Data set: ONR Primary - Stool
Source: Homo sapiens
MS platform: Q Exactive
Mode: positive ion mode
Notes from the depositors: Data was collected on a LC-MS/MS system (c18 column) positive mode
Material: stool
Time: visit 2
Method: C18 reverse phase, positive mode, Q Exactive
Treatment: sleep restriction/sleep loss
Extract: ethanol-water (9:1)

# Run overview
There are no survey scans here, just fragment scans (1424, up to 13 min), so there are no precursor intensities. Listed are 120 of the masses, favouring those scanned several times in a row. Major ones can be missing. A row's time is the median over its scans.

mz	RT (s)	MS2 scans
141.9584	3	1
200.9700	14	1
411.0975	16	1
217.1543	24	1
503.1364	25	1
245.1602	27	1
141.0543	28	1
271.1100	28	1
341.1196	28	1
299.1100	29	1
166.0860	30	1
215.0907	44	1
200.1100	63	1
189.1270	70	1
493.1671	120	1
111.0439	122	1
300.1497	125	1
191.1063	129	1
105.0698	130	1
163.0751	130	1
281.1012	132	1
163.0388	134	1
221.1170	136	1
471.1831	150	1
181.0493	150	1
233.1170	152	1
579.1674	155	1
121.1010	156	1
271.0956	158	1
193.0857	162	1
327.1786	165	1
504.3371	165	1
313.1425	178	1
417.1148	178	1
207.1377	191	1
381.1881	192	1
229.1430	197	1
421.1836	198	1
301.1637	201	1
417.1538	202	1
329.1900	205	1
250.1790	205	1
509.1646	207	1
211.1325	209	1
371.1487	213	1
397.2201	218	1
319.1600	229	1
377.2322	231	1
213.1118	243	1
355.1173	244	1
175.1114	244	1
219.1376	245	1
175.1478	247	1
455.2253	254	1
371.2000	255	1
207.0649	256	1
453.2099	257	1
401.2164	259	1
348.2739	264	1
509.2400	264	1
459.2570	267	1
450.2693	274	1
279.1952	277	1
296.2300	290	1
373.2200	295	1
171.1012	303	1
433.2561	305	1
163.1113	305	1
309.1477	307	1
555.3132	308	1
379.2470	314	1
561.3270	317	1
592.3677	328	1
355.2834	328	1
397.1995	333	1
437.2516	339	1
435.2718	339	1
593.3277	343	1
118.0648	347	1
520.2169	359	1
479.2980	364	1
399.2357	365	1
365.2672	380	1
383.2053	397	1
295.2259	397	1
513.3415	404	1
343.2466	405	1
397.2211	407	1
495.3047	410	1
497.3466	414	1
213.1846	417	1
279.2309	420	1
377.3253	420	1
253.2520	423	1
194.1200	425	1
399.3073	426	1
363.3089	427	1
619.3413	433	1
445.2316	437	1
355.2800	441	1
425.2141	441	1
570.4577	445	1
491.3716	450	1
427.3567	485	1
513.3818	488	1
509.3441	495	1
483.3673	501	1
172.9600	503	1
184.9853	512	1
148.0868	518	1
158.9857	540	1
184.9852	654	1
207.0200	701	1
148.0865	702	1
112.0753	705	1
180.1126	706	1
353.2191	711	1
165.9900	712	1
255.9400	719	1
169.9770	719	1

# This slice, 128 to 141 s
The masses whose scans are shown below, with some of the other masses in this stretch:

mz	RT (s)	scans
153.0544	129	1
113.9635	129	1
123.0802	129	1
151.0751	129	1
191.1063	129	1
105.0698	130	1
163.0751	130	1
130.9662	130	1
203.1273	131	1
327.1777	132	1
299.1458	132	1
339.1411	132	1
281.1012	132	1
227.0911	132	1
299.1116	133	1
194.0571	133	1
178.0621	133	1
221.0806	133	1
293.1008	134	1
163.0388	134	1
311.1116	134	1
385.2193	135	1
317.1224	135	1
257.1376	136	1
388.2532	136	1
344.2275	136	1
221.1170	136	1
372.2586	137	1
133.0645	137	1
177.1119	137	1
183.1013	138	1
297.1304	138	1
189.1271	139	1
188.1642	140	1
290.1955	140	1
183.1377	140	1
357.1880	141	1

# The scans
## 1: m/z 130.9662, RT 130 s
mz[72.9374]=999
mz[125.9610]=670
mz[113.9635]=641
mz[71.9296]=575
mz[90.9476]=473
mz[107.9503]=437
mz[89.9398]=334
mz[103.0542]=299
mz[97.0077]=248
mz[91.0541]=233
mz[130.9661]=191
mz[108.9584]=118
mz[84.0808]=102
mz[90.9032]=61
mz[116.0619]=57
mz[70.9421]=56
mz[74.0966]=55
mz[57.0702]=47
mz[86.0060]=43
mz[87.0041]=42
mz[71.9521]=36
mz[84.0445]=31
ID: Reads as inorganic or metal-containing ion. Estimated probability 0.80.

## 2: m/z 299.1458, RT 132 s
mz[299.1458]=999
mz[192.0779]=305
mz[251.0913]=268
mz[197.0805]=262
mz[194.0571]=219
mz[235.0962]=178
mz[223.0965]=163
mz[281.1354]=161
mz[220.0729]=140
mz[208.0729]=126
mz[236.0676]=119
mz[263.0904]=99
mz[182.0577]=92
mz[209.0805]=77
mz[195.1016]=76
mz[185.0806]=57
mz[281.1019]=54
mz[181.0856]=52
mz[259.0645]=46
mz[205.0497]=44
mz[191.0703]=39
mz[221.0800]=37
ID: Mass differences fit H2O to 281.1354.

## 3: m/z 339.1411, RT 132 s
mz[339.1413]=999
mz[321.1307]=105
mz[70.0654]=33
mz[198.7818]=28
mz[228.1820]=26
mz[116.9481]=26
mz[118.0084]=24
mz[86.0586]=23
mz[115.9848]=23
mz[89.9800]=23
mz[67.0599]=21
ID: Mass differences fit H2O to 321.1307. Fragments with one fitting formula: 70.0654 C4H8N+. Commonly read as 70.0654 (proline immonium), though other structures fit.

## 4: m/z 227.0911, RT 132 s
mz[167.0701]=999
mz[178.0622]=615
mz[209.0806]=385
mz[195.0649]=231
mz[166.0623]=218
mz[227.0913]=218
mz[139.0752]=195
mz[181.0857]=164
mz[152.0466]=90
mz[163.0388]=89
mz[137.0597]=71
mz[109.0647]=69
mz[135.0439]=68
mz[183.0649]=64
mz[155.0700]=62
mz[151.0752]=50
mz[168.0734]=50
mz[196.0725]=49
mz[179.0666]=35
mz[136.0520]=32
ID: Composition C11H15O5+; not identified further. Estimated probability 1.00.
Assigned peaks: 109.0647 C7H9O+; 135.0439 C8H7O2+ loss of C3H8O3; 137.0597 C8H9O2+ loss of C3H6O3; 139.0752 C8H11O2+ loss of C3H4O3; 151.0752 C9H11O2+ loss of C2H4O3; 155.0700 C8H11O3+ loss of C3H4O2; 163.0388 C9H7O3+; 166.0623 C9H10O3+•; 167.0701 C9H11O3+ loss of C2H4O2; 178.0622 C10H10O3+•; 181.0857 C10H13O3+ loss of CH2O2; 183.0649 C9H11O4+ loss of C2H4O; 195.0649 C10H11O4+ loss of CH4O; 209.0806 C11H13O4+ loss of H2O; 227.0913 precursor

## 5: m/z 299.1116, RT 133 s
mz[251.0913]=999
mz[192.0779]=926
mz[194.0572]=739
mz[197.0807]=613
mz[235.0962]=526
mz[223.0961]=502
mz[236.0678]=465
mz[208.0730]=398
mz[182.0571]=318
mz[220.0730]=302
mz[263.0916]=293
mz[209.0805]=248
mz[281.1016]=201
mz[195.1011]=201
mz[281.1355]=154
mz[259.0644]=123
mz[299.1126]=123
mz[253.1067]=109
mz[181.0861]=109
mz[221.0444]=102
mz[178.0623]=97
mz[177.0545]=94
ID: Composition C14H19O7+; not identified further. Estimated probability 0.99.
Assigned peaks: 177.0545 C10H9O3+; 181.0861 C10H13O3+; 182.0571 C9H10O4+•; 192.0779 C11H12O3+•; 194.0572 C10H10O4+•; 195.1011 C11H15O3+; 197.0807 C10H13O4+; 208.0730 C11H12O4+•; 209.0805 C11H13O4+ loss of C3H6O3; 220.0730 C12H12O4+•; 221.0444 C11H9O5+; 223.0961 C12H15O4+ loss of C2H4O3; 235.0962 C13H15O4+ loss of CH2O2 + H2O; 236.0678 C12H12O5+•; 251.0913 C13H15O5+ loss of CH4O2; 253.1067 C13H17O5+ loss of CH2O2; 263.0916 C14H15O5+ loss of 2 H2O; 281.1016 C14H17O6+ loss of H2O; 299.1126 precursor

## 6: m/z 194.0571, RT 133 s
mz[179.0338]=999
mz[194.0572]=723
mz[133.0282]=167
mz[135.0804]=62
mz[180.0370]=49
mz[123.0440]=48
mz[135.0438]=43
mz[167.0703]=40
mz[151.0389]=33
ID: Reads as calcium adduct ion (CaC4H14N2O4+). Estimated probability 0.63.

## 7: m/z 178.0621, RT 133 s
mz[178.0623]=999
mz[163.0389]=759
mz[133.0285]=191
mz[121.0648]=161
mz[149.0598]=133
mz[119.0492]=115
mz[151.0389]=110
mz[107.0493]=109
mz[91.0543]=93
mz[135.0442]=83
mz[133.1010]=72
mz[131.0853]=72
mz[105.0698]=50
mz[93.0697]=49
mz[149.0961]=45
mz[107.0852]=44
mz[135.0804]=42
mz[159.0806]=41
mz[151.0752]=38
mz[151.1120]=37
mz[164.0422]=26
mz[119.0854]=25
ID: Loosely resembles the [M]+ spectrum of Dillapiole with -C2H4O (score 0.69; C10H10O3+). Fragments with one fitting formula: 121.0648 C8H9O+, 107.0493 C7H7O+, 105.0698 C8H9+.

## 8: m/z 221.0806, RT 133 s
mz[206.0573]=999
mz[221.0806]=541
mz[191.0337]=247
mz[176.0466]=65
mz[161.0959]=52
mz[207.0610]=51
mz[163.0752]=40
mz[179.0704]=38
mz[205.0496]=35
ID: Composition C12H13O4+; not identified further. Estimated probability 1.00.
Assigned peaks: 163.0752 C10H11O2+ loss of C2H2O2; 191.0337 C10H7O4+ loss of C2H6; 206.0573 C11H10O4+•; 221.0806 precursor

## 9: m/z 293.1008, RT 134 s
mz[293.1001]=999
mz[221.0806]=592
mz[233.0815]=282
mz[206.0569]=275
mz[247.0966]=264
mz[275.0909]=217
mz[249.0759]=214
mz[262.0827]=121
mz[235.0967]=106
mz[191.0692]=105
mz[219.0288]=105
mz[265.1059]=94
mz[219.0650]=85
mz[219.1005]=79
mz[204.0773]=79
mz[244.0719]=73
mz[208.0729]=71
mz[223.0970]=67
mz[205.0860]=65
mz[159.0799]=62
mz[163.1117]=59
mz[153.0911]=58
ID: Tentative composition C15H17O6+. This ion alone may not settle the call. Estimated probability 0.80.
Assigned peaks: 153.0911 C9H13O2+; 159.0799 C11H11O+; 163.1117 C11H15O+; 191.0692 C11H11O3+; 204.0773 C12H12O3+•; 205.0860 C12H13O3+ loss of C3H4O3; 206.0569 C11H10O4+•; 208.0729 C11H12O4+•; 219.0288 C11H7O5+ loss of C4H10O; 219.0650 C12H11O4+ loss of C3H6O2; 219.1005 C13H15O3+ loss of C2H2O3; 221.0806 C12H13O4+ loss of C3H4O2; 223.0970 C12H15O4+ loss of C3H2O2; 233.0815 C13H13O4+ loss of C2H4O2; 235.0967 C13H15O4+ loss of C2H2O2; 244.0719 C14H12O4+•; 247.0966 C14H15O4+ loss of CH2O2; 249.0759 C13H13O5+ loss of C2H4O; 262.0827 C14H14O5+•; 265.1059 C14H17O5+ loss of CO; 275.0909 C15H15O5+ loss of H2O; 293.1001 precursor

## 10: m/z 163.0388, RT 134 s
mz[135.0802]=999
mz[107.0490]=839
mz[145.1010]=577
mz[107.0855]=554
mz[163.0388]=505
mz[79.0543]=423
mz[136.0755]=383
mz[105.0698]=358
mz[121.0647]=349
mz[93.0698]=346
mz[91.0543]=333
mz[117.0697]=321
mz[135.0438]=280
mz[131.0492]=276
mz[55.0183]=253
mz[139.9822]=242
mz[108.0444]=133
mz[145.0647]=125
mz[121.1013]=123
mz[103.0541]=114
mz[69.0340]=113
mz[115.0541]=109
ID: Composition C9H7O3+; not identified further.

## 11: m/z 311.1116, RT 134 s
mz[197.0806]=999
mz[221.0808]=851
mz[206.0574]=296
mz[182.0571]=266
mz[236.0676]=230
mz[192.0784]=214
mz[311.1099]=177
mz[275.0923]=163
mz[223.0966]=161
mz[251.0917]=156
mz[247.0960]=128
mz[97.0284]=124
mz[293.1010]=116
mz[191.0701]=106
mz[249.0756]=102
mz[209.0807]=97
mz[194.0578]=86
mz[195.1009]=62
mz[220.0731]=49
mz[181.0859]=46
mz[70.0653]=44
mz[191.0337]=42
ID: Composition C15H19O7+; not identified further. Estimated probability 0.99.
Assigned peaks: 97.0284 C5H5O2+; 181.0859 C10H13O3+; 182.0571 C9H10O4+•; 191.0337 C10H7O4+; 191.0701 C11H11O3+; 192.0784 C11H12O3+•; 195.1009 C11H15O3+; 197.0806 C10H13O4+; 206.0574 C11H10O4+•; 209.0807 C11H13O4+; 221.0808 C12H13O4+ loss of C3H6O3; 223.0966 C12H15O4+ loss of C3H4O3; 236.0676 C12H12O5+•; 247.0960 C14H15O4+ loss of CH2O2 + H2O; 249.0756 C13H13O5+ loss of C2H6O2; 251.0917 C13H15O5+ loss of C2H4O2; 275.0923 C15H15O5+ loss of 2 H2O; 293.1010 C15H17O6+ loss of H2O; 311.1099 precursor

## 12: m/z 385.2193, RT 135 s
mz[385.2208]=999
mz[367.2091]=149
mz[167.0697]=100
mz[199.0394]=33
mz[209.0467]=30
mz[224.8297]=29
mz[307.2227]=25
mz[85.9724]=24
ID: Mass differences fit H2O to 367.2091.

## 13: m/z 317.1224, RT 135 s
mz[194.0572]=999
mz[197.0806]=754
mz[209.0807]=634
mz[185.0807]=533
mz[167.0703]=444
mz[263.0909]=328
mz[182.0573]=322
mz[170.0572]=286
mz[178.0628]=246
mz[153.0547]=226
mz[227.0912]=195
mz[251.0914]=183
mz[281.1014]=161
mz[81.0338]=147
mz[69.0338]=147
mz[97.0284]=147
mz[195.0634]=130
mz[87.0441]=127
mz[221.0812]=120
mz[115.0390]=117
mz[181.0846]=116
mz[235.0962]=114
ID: C14H21O8+; most likely C14H20O8 as [M+H]+. No structure assigned. Estimated probability 0.97.
Assigned peaks: 69.0338 C4H5O+; 81.0338 C5H5O+; 87.0441 C4H7O2+; 97.0284 C5H5O2+; 115.0390 C5H7O3+; 153.0547 C8H9O3+; 167.0703 C9H11O3+; 170.0572 C8H10O4+•; 178.0628 C10H10O3+•; 182.0573 C9H10O4+•; 185.0807 C9H13O4+; 194.0572 C10H10O4+•; 197.0806 C10H13O4+; 209.0807 C11H13O4+; 221.0812 C12H13O4+; 227.0912 C11H15O5+ loss of C3H6O3; 235.0962 C13H15O4+; 251.0914 C13H15O5+; 263.0909 C14H15O5+ loss of 3 H2O; 281.1014 C14H17O6+ loss of 2 H2O

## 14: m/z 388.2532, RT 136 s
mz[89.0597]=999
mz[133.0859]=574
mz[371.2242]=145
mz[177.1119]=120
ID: Octaethylene glycol, OCCOCCOCCOCCOCCOCCOCCOCCO; C16H34O9, [M+NH4]+. No standard was run. Estimated probability 0.90. Class: Organooxygen compounds.
Assigned peaks: 89.0597 C4H9O2+ from *CCOCCO; 133.0859 C6H13O3+ from *CCOCCOCCO; 177.1119 C8H17O4+ from *CCOCCOCCOCCO
Candidates for C16H34O9 [M+NH4]+, with the chance of each: Octaethylene glycol, OCCOCCOCCOCCOCCOCCOCCOCCO (0.90); none of these (0.10)

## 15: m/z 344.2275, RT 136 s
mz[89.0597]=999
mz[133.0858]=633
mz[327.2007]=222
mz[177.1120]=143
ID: heptaethylene glycol, OCCOCCOCCOCCOCCOCCOCCO; C14H30O8, [M+NH4]+. No standard was run. Estimated probability 0.96. Class: Organooxygen compounds.
Assigned peaks: 89.0597 C4H9O2+ from *CCOCCO; 133.0858 C6H13O3+ from *CCOCCOCCO; 177.1120 C8H17O4+ from *CCOCCOCCOCCO; 327.2007 C14H31O8+ loss of NH3
Candidates for C14H30O8 [M+NH4]+, with the chance of each: heptaethylene glycol, OCCOCCOCCOCCOCCOCCOCCO (0.96); none of these (0.04)

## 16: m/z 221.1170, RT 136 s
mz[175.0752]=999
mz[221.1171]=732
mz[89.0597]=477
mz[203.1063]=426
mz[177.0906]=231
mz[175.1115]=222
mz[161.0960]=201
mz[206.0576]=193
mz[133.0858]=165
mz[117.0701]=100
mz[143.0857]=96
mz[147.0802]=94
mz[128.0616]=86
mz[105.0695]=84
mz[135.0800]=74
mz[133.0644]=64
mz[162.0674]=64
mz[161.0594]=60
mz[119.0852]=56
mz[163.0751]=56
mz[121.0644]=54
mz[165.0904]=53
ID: Composition C13H17O3+; not identified further. Estimated probability 1.00.
Assigned peaks: 105.0695 C8H9+; 117.0701 C9H9+; 119.0852 C9H11+; 121.0644 C8H9O+; 133.0644 C9H9O+ loss of C4H8O2; 135.0800 C9H11O+ loss of C4H6O2; 143.0857 C11H11+ loss of C2H6O3; 147.0802 C10H11O+ loss of C3H6O2; 161.0594 C10H9O2+ loss of C3H8O; 161.0960 C11H13O+ loss of C2H4O2; 163.0751 C10H11O2+ loss of C3H6O; 165.0904 C10H13O2+ loss of C3H4O; 175.0752 C11H11O2+ loss of C2H6O; 175.1115 C12H15O+ loss of CH2O2; 177.0906 C11H13O2+ loss of C2H4O; 203.1063 C13H15O2+ loss of H2O; 221.1171 precursor

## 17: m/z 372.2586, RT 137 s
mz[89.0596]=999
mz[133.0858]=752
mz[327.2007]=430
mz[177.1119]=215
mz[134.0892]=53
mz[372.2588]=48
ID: C16H38NO8+; most likely C16H34O8 as [M+NH4]+. No structure assigned. Estimated probability 0.95. Class: Organooxygen compounds.
Assigned peaks: 89.0596 C4H9O2+; 133.0858 C6H13O3+; 177.1119 C8H17O4+; 327.2007 C14H31O8+ loss of C2H7N; 372.2588 precursor
Candidates for C16H34O8 [M+NH4]+, with the chance of each: CCOCCOCCOCCOCCOCCOCCOCCO (0.20); none of these (0.80)

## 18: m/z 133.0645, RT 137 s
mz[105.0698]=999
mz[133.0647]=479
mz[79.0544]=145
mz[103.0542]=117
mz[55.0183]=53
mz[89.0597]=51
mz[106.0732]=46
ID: Composition C9H9O+; not identified further. Estimated probability 1.00.
Assigned peaks: 55.0183 C3H3O+ loss of C6H6; 79.0544 C6H7+ loss of C3H2O; 103.0542 C8H7+ loss of CH2O; 105.0698 C8H9+ loss of CO; 133.0647 precursor

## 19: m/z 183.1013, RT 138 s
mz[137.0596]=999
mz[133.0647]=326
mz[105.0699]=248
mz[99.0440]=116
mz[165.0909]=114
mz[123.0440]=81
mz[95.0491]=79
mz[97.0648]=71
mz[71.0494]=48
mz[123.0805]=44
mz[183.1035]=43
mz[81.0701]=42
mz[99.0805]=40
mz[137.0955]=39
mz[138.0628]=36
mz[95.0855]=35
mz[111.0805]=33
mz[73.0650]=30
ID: Composition C10H15O3+; not identified further. Estimated probability 1.00.
Assigned peaks: 71.0494 C4H7O+; 81.0701 C6H9+; 95.0491 C6H7O+ loss of C4H8O2; 97.0648 C6H9O+ loss of C4H6O2; 99.0440 C5H7O2+ loss of C5H8O; 105.0699 C8H9+ loss of C2H6O3; 123.0440 C7H7O2+ loss of C3H8O; 123.0805 C8H11O+ loss of C2H4O2; 133.0647 C9H9O+; 137.0596 C8H9O2+ loss of C2H6O; 165.0909 C10H13O2+ loss of H2O; 183.1035 precursor

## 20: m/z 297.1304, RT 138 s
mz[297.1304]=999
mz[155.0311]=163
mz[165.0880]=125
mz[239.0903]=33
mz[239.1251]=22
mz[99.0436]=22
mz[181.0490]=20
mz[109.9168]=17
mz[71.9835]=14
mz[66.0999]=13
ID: C13H22NaO6+; most likely C13H22O6 as [M+Na]+. No structure assigned. Estimated probability 0.92.
Assigned peaks: 99.0436 C5H7O2+; 155.0311 C5H8NaO4+; 165.0880 C8H14NaO2+; 239.1251 C11H20NaO4+ loss of C2H2O2; 297.1304 precursor

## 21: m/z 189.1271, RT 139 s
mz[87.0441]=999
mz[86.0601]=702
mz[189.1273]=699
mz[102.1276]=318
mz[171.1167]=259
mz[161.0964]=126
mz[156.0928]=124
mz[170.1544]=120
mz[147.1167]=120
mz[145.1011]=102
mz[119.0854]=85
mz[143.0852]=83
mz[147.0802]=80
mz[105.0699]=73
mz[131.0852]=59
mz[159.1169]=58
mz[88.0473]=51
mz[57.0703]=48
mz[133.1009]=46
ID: Composition C13H17O+; not identified further.

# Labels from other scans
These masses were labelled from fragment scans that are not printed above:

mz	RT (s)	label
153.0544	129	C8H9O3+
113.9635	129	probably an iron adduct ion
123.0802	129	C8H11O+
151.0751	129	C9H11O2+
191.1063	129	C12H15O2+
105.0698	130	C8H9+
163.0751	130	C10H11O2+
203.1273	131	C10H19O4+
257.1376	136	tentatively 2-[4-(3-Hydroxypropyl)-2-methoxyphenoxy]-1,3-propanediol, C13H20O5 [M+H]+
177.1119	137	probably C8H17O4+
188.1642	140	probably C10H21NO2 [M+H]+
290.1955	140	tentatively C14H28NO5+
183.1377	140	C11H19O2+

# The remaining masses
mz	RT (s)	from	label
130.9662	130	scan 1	probably an inorganic or metal-containing ion
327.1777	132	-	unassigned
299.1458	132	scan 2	unassigned
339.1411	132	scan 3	unassigned
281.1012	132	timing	probably [M+H-2H2O]+ of the molecule that gives 317.1224 (C14H20O8)
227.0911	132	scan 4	C11H15O5+
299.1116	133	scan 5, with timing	probably [M+H-H2O]+ of the molecule that gives 317.1224 (C14H20O8)
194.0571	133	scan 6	probably a calcium adduct ion
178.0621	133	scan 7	unassigned
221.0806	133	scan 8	C12H13O4+
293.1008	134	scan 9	tentatively C15H17O6+
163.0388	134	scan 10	probably C9H7O3+
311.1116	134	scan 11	C15H19O7+
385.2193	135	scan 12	unassigned
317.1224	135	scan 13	probably C14H20O8 [M+H]+
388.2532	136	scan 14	Octaethylene glycol, C16H34O9 [M+NH4]+, usually a lab contaminant
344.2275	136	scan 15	heptaethylene glycol, C14H30O8 [M+NH4]+, usually a lab contaminant
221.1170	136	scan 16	C13H17O3+
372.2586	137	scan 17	probably C16H34O8 [M+NH4]+
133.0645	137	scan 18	C9H9O+
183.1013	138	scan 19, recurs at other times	C10H15O3+ (perhaps background, or a peak's tail)
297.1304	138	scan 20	probably C13H22O6 [M+Na]+
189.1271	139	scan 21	probably C13H17O+
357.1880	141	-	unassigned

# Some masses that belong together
- At 135 s, 3 masses probably come from one molecule, C14H20O8: 317.1224 [M+H]+, 299.1116 [M+H-H2O]+ and 281.1012 [M+H-2H2O]+.